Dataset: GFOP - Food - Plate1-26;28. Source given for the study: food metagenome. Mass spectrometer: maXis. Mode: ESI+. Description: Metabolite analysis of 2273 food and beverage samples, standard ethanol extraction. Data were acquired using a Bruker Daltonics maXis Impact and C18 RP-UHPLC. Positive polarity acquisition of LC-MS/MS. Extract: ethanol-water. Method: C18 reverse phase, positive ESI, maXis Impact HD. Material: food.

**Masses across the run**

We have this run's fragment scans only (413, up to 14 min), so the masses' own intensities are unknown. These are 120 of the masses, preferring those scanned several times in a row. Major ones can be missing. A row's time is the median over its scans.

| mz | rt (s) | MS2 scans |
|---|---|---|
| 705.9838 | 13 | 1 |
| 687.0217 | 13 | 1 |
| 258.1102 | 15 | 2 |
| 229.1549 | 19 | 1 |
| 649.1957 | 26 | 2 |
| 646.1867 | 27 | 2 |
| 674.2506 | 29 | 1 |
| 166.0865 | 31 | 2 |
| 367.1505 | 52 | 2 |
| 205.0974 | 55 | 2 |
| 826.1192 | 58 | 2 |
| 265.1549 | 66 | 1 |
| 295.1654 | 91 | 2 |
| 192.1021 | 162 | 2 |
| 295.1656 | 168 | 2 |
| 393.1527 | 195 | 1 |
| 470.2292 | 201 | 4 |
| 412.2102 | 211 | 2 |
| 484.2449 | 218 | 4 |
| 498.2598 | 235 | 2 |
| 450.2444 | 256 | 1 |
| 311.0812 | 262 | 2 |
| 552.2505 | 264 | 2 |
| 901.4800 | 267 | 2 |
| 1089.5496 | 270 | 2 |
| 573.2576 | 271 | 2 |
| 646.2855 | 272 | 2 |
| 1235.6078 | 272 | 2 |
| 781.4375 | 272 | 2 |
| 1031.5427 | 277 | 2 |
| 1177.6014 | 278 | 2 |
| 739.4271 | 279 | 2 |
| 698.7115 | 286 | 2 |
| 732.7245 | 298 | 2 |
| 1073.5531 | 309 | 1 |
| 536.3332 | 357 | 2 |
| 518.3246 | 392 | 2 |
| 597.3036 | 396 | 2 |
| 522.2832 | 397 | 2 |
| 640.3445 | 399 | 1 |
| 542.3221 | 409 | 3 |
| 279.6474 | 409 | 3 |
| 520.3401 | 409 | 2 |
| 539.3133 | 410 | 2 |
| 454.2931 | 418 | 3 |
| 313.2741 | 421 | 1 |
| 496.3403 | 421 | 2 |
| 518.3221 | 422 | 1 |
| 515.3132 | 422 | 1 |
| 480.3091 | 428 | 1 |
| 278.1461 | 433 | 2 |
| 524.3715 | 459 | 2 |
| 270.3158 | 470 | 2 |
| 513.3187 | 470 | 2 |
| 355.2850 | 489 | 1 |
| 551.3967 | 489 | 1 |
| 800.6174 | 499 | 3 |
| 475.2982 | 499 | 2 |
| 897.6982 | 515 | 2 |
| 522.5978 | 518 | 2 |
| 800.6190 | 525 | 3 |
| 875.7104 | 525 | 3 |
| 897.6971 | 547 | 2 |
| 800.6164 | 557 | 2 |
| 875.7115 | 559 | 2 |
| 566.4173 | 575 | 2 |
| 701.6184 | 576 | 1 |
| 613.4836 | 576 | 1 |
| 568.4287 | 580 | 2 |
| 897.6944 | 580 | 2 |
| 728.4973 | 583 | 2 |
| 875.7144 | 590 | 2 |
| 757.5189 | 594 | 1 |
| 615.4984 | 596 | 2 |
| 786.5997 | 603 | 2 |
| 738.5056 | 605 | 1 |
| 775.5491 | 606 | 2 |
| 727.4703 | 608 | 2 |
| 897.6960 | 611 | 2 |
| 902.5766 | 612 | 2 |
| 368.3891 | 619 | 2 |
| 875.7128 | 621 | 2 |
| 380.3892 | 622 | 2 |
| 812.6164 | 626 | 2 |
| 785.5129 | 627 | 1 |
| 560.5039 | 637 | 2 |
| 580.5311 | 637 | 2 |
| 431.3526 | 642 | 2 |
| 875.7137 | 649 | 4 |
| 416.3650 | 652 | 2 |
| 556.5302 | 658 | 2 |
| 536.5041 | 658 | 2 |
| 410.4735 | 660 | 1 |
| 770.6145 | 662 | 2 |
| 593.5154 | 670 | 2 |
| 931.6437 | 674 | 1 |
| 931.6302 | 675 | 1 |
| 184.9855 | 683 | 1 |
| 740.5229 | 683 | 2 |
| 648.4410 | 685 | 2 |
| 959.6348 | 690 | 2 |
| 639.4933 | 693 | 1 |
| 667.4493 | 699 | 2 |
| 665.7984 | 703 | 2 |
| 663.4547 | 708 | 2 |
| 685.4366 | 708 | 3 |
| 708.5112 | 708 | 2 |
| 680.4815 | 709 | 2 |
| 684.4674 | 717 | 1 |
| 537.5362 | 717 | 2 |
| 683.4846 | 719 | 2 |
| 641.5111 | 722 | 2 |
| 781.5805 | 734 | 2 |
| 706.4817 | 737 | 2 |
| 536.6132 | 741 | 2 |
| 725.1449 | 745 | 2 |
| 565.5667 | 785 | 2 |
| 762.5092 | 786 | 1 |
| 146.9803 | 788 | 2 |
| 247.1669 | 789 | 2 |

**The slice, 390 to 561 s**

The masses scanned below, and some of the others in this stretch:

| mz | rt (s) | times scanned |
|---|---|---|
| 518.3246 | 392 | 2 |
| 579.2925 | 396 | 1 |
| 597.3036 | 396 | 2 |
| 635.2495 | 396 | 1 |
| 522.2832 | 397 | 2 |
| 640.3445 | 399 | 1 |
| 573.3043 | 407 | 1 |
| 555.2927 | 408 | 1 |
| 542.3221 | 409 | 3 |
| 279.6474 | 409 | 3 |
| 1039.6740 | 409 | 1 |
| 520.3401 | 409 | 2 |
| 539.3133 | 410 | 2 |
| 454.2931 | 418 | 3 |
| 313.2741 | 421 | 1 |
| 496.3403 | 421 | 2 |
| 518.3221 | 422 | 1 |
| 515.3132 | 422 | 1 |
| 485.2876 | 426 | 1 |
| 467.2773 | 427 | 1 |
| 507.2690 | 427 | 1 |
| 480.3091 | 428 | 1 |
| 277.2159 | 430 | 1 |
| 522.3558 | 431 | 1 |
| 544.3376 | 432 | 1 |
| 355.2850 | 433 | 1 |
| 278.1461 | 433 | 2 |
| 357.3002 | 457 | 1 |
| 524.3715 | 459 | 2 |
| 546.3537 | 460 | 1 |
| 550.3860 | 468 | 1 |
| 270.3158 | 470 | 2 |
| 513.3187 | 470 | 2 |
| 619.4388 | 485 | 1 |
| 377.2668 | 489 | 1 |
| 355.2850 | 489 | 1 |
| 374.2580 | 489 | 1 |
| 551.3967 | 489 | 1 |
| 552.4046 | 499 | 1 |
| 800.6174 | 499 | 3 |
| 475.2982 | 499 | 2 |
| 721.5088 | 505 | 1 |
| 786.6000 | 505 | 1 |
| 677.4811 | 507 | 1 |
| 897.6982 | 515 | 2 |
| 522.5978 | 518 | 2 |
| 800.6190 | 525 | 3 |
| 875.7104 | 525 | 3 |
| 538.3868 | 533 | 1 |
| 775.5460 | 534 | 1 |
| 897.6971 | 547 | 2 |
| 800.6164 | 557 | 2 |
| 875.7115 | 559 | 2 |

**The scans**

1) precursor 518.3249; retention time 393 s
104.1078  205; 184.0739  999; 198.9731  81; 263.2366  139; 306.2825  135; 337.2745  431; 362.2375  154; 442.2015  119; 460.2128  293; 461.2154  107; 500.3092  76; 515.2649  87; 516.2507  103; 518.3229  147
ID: Fragments are those of a lysophosphatidylcholine. Mass fits LPC 18:3, C26H48NO7P, as [M+H]+. The chain is known only by its carbons and double bonds.
Annotated peaks:
- 518.3229 precursor
- 337.2745 C21H37O3+
- 263.2366 C18H31O+
- 184.0739 C5H15NO4P+
- 104.1078 C5H14NO+

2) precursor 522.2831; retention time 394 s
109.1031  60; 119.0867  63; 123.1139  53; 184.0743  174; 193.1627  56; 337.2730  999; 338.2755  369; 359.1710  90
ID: A weak lead: LPS 18:2, C24H44NO9P, [M+H]+. Confidence 0.56.
Annotated peaks:
- 337.2730 C21H37O3+
- 184.0743 C5H15NO4P+

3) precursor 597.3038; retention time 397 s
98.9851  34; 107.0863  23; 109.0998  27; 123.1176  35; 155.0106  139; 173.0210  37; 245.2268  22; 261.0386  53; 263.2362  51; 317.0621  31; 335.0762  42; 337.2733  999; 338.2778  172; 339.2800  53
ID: A weak lead: LPI 18:2, C27H49O12P, [M+H]+. Confidence 0.67.
Annotated peaks:
- 337.2733 C21H37O3+
- 263.2362 C18H31O+
- 261.0386 C13H9O6+
- 155.0106 C3H8O5P+

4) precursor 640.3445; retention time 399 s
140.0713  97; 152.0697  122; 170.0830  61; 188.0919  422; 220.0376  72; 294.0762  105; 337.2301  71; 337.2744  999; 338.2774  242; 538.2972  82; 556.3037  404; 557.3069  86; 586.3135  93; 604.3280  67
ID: Likely formula C29H54NO12P ([M+H]+, ion C29H55NO12P+). Confidence 0.98. Likely class: Glycerophospholipids.
Annotated peaks:
- 586.3135 C29H49NO9P+
- 556.3037 C28H47NO8P+
- 337.2744 C21H37O3+
- 294.0762 C17H12NO4+
- 220.0376 C7H11NO5P+
- 188.0919 C8H14NO4+
- 152.0697 C8H10NO2+
- 140.0713 C7H10NO2+
Candidates for C29H54NO12P [M+H]+, with the chance of each:
- CCCCCC=CCC=CCCCCCCCC(=O)OCC(O)COP(=O)(O)OCCNCC1(O)OCC(O)C(O)C1O, p=44%
- CCCCCC=CCC=CCCCCCCCC(=O)OC(CO)COP(=O)(O)OCCNCC1(O)OCC(O)C(O)C1O, p=27%
- Hexosyl LPE 18:2, CCCCCC=CCC=CCCCCCCCC(=O)OC(CO)COP(=O)(O)OCCNC1OC(CO)C(O)C(O)C1O, p=6%
- something else, p=23%

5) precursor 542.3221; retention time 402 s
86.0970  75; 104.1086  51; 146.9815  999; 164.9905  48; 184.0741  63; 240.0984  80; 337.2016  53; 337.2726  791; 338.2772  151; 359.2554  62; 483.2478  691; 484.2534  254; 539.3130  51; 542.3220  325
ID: Likely formula C26H50NO7P ([M+Na]+, ion C26H50NNaO7P+). Confidence 0.99. Likely class: Glycerophospholipids.
Annotated peaks:
- 483.2478 C23H41NaO7P+
- 359.2554 C21H36NaO3+
- 146.9815 C2H5NaO4P+
- 86.0970 C5H12N+

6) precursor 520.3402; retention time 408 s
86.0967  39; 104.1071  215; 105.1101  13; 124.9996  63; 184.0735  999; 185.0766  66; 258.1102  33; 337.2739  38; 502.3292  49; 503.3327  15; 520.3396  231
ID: Comes out with scan 5, and together they fit one molecule, C26H50NO7P, as [M+Na]+ there and [M+H]+ here. Level 3: LPC 18:2 | C26H50NO7P | [M+H]+.
Annotated peaks:
- 520.3396 precursor
- 502.3292 C26H49NO6P+
- 184.0735 C5H15NO4P+
- 124.9996 C2H6O4P+
- 104.1071 C5H14NO+

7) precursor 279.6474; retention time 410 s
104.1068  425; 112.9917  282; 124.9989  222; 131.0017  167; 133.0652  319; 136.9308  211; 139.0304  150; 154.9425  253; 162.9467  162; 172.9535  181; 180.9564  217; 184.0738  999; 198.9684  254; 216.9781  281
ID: Formula: undetermined. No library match.

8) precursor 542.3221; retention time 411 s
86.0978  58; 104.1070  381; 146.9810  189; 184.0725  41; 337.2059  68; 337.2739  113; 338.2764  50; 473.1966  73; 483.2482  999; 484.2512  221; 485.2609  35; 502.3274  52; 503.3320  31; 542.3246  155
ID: Comes out with scan 6, and together they fit one molecule, C26H50NO7P, as [M+H]+ there and [M+Na]+ here. Likely the lipid LPC 18:2 (C26H50NO7P, [M+Na]+). This scan alone may not settle the call. Confidence 0.76.
Annotated peaks:
- 483.2482 C23H41NaO7P+
- 337.2739 C21H37O3+
- 146.9810 C2H5NaO4P+
- 104.1070 C5H14NO+

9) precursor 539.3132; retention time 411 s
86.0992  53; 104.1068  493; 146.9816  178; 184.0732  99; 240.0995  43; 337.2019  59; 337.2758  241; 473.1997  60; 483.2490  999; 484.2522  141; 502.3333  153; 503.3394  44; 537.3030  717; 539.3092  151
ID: Tentative composition C29H48O7P+. Another ion of the same compound would help confirm this. Much of the strong signal is not assigned to this ion.

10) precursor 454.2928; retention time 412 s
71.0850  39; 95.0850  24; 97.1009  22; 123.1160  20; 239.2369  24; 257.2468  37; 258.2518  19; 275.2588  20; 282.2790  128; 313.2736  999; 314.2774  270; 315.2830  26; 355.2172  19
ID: lysophosphatidylethanolamine; LPE 16:0; C21H44NO7P; [M+H]+. Branching and the place of the chain on the backbone are not determined.
Annotated peaks:
- 313.2736 C19H37O3+
- 282.2790 C18H36NO+

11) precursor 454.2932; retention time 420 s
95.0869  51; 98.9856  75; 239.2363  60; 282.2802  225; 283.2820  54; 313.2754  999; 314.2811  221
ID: [M+H]+ of LPE 16:0, C21H44NO7P (rule-based lipid annotation). The spectrum gives chain length, not branching or attachment site.
Annotated peaks:
- 282.2802 C18H36NO+
- 239.2363 C16H31O+

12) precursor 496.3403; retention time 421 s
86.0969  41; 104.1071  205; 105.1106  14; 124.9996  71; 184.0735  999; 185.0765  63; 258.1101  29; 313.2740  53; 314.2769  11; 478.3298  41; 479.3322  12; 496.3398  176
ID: Level 3: LPC 16:0 | C24H50NO7P | [M+H]+. Branching and the place of the chain on the backbone are not determined.
Annotated peaks:
- 496.3398 precursor
- 478.3298 C24H49NO6P+
- 313.2740 C19H37O3+
- 184.0735 C5H15NO4P+
- 124.9996 C2H6O4P+
- 104.1071 C5H14NO+
- 86.0969 C5H12N+

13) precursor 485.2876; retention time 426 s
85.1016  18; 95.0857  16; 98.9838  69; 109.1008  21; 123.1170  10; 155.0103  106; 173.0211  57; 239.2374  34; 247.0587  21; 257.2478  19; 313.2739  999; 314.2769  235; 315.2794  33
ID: C22H45O9P, seen as [M+H]+: LPG 16:0.
Annotated peaks:
- 313.2739 C19H37O3+
- 257.2478 C16H33O2+
- 247.0587 C6H16O8P+
- 239.2374 C16H31O+
- 173.0211 C3H10O6P+
- 155.0103 C3H8O5P+
- 109.1008 C8H13+

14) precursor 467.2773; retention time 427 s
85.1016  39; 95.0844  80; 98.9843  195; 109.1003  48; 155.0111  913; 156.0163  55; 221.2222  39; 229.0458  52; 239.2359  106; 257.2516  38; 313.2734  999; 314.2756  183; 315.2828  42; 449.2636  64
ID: Elutes with scan 13, and together they fit one molecule, C22H45O9P, as [M+H]+ there and [M+H-H2O]+ here. So this ion is probably C22H44O8P+.
Annotated peaks:
- 313.2734 C19H37O3+
- 155.0111 C3H8O5P+
- 109.1003 C8H13+
- 98.9843 H4O4P+

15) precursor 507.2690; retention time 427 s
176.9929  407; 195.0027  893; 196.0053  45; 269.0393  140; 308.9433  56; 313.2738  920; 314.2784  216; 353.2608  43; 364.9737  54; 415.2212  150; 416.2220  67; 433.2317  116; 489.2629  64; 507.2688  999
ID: Elutes with scan 13, and together they fit one molecule, C22H45O9P, as [M+H]+ there and [M+Na]+ here. Likely the lipid LPG 16:0 (C22H45O9P, [M+Na]+). Confidence 0.90.
Annotated peaks:
- 507.2688 precursor
- 433.2317 C19H39NaO7P+
- 415.2212 C19H37NaO6P+
- 313.2738 C19H37O3+
- 195.0027 C3H9NaO6P+
- 176.9929 C3H7NaO5P+

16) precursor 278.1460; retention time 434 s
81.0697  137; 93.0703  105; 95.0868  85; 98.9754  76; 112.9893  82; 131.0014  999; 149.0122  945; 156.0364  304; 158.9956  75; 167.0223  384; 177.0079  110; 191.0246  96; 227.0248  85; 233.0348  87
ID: Low-mass fragments fit 93.0703 C7H9+, 81.0697 C6H9+. Formula: undetermined. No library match.

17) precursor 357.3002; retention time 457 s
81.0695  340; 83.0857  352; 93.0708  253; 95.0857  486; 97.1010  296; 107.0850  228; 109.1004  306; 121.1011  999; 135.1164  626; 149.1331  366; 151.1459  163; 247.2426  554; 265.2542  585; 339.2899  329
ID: MG 18:1, C21H40O4, [M+H]+ (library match).
Annotated peaks:
- 339.2899 C21H39O3+
- 247.2426 C18H31+
- 149.1331 C11H17+
- 135.1164 C10H15+
- 121.1011 C9H13+
- 109.1004 C8H13+
- 107.0850 C8H11+
- 97.1010 C7H13+
- 95.0857 C7H11+
- 93.0708 C7H9+
- 83.0857 C6H11+
- 81.0695 C6H9+

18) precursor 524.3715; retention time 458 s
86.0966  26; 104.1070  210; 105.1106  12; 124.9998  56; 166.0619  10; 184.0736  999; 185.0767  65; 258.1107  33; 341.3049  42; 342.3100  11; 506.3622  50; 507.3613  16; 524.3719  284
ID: LPC 18:0, C26H54NO7P, [M+H]+; lysophosphatidylcholine by its class-specific fragments. Branching and the place of the chain on the backbone are not determined.
Annotated peaks:
- 524.3719 precursor
- 506.3622 C26H53NO6P+
- 341.3049 C21H41O3+
- 184.0736 C5H15NO4P+
- 124.9998 C2H6O4P+
- 104.1070 C5H14NO+

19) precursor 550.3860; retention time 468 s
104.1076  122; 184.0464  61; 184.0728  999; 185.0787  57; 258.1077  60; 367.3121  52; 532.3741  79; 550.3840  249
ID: Lipid: LPC 20:1 (C28H56NO7P, [M+H]+).
Annotated peaks:
- 550.3840 precursor
- 184.0728 C5H15NO4P+
- 104.1076 C5H14NO+

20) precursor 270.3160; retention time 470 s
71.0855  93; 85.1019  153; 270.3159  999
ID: Composition C18H40N+; not identified further. Confidence 1.00. Likely class: Organonitrogen compounds.
Annotated peaks:
- 270.3159 precursor
- 85.1019 C6H13+
- 71.0855 C5H11+

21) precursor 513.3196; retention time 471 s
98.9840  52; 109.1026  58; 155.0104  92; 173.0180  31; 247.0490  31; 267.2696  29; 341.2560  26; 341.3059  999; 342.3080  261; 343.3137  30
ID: Likely the lipid LPG 18:0 (C24H49O9P, [M+H]+). Confidence 0.74.
Annotated peaks:
- 341.3059 C21H41O3+
- 155.0104 C3H8O5P+
- 98.9840 H4O4P+

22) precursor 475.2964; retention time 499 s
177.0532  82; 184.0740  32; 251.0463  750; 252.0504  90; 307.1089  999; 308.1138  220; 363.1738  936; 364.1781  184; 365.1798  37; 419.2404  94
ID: Likely formula C28H43O4P ([M+H]+, ion C28H44O4P+). Confidence 0.90. Likely class: Organic phosphoric acids and derivatives.
Annotated peaks:
- 307.1089 C16H20O4P+
- 251.0463 C12H12O4P+

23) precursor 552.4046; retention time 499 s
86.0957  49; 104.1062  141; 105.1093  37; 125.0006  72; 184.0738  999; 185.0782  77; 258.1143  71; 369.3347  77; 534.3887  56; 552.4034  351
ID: Level 3: LPC 20:0 | C28H58NO7P | [M+H]+. Branching and the place of the chain on the backbone are not determined.
Annotated peaks:
- 552.4034 precursor
- 184.0738 C5H15NO4P+
- 125.0006 C2H6O4P+
- 104.1062 C5H14NO+
- 86.0957 C5H12N+

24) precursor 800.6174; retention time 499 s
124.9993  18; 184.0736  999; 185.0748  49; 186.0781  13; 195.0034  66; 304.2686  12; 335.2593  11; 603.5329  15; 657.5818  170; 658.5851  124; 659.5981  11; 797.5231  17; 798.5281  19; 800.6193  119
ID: Composition C45H87NO8P+; not identified further. Confidence 0.98.
Annotated peaks:
- 800.6193 precursor
- 657.5818 C43H77O4+
- 184.0736 C5H15NO4P+

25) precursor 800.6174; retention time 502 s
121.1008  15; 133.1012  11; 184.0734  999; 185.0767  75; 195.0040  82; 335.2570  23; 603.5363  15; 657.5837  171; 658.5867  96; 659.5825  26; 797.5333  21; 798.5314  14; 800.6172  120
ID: Composition C45H87NO8P+; not identified further. Confidence 0.98.
Annotated peaks:
- 800.6172 precursor
- 657.5837 C43H77O4+
- 184.0734 C5H15NO4P+

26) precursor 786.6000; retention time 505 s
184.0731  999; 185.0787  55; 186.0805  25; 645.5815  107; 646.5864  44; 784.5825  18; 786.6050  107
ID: Composition C44H85NO8P+; not identified further. Confidence 1.00.
Annotated peaks:
- 786.6050 precursor
- 645.5815 C42H77O4+
- 184.0731 C5H15NO4P+

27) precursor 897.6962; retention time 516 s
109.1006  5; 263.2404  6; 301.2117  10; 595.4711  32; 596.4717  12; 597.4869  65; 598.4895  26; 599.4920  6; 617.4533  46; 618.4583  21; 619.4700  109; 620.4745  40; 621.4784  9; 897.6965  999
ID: Likely formula C57H94O6 ([M+Na]+, ion C57H94NaO6+). Confidence 0.96.
Annotated peaks:
- 897.6965 precursor
- 619.4700 C39H64NaO4+
- 617.4533 C39H62NaO4+
- 109.1006 C8H13+

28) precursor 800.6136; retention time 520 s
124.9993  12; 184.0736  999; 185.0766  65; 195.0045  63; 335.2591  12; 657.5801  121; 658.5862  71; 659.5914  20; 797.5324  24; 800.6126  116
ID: Likely formula C45H86NO8P ([M+H]+, ion C45H87NO8P+). Confidence 0.94. Likely class: Glycerophospholipids.
Annotated peaks:
- 800.6126 precursor
- 657.5801 C43H77O4+
- 195.0045 C5H8O6P+
- 184.0736 C5H15NO4P+

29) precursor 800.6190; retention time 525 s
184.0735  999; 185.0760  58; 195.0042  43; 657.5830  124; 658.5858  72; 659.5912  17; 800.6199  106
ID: Composition C45H87NO8P+; not identified further. Confidence 1.00.
Annotated peaks:
- 800.6199 precursor
- 657.5830 C43H77O4+
- 184.0735 C5H15NO4P+

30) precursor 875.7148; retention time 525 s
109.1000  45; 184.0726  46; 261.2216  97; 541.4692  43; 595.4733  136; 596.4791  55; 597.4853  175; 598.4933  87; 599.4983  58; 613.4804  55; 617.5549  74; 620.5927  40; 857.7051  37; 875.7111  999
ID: Composition C57H95O6+; not identified further.

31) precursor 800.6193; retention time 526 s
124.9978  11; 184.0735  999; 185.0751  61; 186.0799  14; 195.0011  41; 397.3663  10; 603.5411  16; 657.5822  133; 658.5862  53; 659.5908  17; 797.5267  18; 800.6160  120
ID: Composition C45H87NO8P+; not identified further. Confidence 1.00.
Annotated peaks:
- 800.6160 precursor
- 657.5822 C43H77O4+
- 184.0735 C5H15NO4P+

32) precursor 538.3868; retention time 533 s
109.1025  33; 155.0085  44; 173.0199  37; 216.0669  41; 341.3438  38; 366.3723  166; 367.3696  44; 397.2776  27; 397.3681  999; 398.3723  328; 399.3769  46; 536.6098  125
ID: Lipid: LPE 22:0 (C27H56NO7P, [M+H]+).
Annotated peaks:
- 397.3681 C25H49O3+
- 366.3723 C24H48NO+

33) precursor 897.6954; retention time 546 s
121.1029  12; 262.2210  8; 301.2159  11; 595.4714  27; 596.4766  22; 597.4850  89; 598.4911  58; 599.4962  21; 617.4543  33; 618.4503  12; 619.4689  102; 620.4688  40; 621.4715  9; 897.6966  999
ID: Likely formula C57H94O6 ([M+Na]+, ion C57H94NaO6+). Confidence 0.96.
Annotated peaks:
- 897.6966 precursor
- 619.4689 C39H64NaO4+
- 617.4543 C39H62NaO4+
- 597.4850 C37H66NaO4+
- 596.4766 C37H65NaO4+•
- 301.2159 C20H29O2+

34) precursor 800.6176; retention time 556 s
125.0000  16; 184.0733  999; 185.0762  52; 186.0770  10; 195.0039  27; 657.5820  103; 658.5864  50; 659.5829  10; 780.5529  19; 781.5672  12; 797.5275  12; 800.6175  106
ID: Composition C45H87NO8P+; not identified further. Confidence 1.00.
Annotated peaks:
- 800.6175 precursor
- 657.5820 C43H77O4+
- 184.0733 C5H15NO4P+

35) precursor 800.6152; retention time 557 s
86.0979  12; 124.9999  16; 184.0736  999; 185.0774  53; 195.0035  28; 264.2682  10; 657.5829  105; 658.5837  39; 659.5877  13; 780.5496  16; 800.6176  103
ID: Composition C45H87NO8P+; not identified further. Confidence 1.00.
Annotated peaks:
- 800.6176 precursor
- 657.5829 C43H77O4+
- 184.0736 C5H15NO4P+

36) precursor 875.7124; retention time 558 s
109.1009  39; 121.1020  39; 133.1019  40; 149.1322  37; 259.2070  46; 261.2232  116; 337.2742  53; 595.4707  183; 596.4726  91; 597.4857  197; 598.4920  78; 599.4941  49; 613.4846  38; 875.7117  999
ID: Composition C57H95O6+; not identified further.

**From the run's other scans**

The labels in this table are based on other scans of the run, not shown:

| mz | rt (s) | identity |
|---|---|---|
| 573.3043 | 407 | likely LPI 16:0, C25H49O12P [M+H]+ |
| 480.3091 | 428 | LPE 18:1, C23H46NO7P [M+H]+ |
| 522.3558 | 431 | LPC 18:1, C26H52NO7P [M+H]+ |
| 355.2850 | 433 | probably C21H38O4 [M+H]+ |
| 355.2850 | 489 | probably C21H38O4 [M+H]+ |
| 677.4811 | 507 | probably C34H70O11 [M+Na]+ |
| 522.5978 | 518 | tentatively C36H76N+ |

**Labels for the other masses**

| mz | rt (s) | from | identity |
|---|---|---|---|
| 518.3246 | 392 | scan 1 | LPC 18:3, C26H48NO7P [M+H]+ |
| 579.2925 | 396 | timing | probably [M+H-H2O]+ of the molecule that gives 597.3036 (tentatively LPI 18:2) |
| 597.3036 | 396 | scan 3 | tentatively LPI 18:2, C27H49O12P [M+H]+ |
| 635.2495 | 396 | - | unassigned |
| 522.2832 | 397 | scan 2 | tentatively LPS 18:2, C24H44NO9P [M+H]+ |
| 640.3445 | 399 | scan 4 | probably C29H54NO12P [M+H]+ |
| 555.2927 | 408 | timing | probably [M+H-H2O]+ of the molecule that gives 573.3043 (likely LPI 16:0) |
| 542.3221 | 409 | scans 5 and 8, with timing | probably [M+Na]+ of the molecule that gives 520.3401 (LPC 18:2) |
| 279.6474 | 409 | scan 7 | unassigned |
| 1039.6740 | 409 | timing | probably [2M+H]+ of the molecule that gives 520.3401 (LPC 18:2) |
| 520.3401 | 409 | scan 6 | LPC 18:2, C26H50NO7P [M+H]+ |
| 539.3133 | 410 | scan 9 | tentatively C29H48O7P+ (the spectrum may be mixed) |
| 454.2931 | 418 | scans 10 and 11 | LPE 16:0, C21H44NO7P [M+H]+ |
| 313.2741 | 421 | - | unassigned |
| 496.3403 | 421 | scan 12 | LPC 16:0, C24H50NO7P [M+H]+ |
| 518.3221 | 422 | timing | probably [M+Na]+ of the molecule that gives 496.3403 (LPC 16:0) |
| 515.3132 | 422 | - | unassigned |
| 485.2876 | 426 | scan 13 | putatively LPG 16:0, C22H45O9P [M+H]+ |
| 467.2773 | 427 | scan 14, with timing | probably [M+H-H2O]+ of the molecule that gives 485.2876 (putatively LPG 16:0) |
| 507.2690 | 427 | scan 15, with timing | probably [M+Na]+ of the molecule that gives 485.2876 (putatively LPG 16:0) |
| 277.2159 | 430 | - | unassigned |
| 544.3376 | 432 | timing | probably [M+Na]+ of the molecule that gives 522.3558 (LPC 18:1) |
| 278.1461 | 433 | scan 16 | unassigned |
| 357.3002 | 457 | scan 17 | putatively MG 18:1, C21H40O4 [M+H]+ |
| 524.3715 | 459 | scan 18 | LPC 18:0, C26H54NO7P [M+H]+ |
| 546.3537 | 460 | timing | probably [M+Na]+ of the molecule that gives 524.3715 (LPC 18:0) |
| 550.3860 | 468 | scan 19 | LPC 20:1, C28H56NO7P [M+H]+ |
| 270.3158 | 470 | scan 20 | C18H40N+ |
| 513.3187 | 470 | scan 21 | likely LPG 18:0, C24H49O9P [M+H]+ |
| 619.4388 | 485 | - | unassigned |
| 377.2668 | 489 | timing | probably [M+Na]+ of the molecule that gives 355.2850 (C21H38O4) |
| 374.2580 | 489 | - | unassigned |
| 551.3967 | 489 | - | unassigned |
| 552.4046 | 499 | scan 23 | LPC 20:0, C28H58NO7P [M+H]+ |
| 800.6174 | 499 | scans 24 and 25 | C45H87NO8P+ |
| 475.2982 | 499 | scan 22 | probably C28H43O4P [M+H]+ |
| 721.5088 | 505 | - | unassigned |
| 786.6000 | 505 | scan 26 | C44H85NO8P+ |
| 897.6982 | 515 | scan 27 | probably C57H94O6 [M+Na]+ |
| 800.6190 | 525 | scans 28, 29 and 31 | probably C45H86NO8P [M+H]+ |
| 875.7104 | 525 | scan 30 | probably C57H95O6+ |
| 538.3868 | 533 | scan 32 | LPE 22:0, C27H56NO7P [M+H]+ |
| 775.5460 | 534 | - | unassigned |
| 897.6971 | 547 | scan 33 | probably C57H94O6 [M+Na]+ |
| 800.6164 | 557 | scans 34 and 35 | C45H87NO8P+ |
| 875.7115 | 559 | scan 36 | probably C57H95O6+ |

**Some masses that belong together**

- At 396 s, 2 masses probably come from one molecule, tentatively LPI 18:2 (C27H49O12P): 597.3036 [M+H]+ and 579.2925 [M+H-H2O]+.
- At 407 s, 2 masses probably come from one molecule, likely LPI 16:0 (C25H49O12P): 573.3043 [M+H]+ and 555.2927 [M+H-H2O]+.
- At 409 s, 3 masses probably come from one molecule, LPC 18:2 (C26H50NO7P): 520.3401 [M+H]+, 542.3221 [M+Na]+ and 1039.6740 [2M+H]+.
- At 421 s, 2 masses probably come from one molecule, LPC 16:0 (C24H50NO7P): 496.3403 [M+H]+ and 518.3221 [M+Na]+.
- At 426 s, 3 masses probably come from one molecule, putatively LPG 16:0 (C22H45O9P): 485.2876 [M+H]+, 507.2690 [M+Na]+ and 467.2773 [M+H-H2O]+.
- At 431 s, 2 masses probably come from one molecule, LPC 18:1 (C26H52NO7P): 522.3558 [M+H]+ and 544.3376 [M+Na]+.
- At 459 s, 2 masses probably come from one molecule, LPC 18:0 (C26H54NO7P): 524.3715 [M+H]+ and 546.3537 [M+Na]+.
- At 489 s, 2 masses probably come from one molecule, C21H38O4: 355.2850 [M+H]+ and 377.2668 [M+Na]+.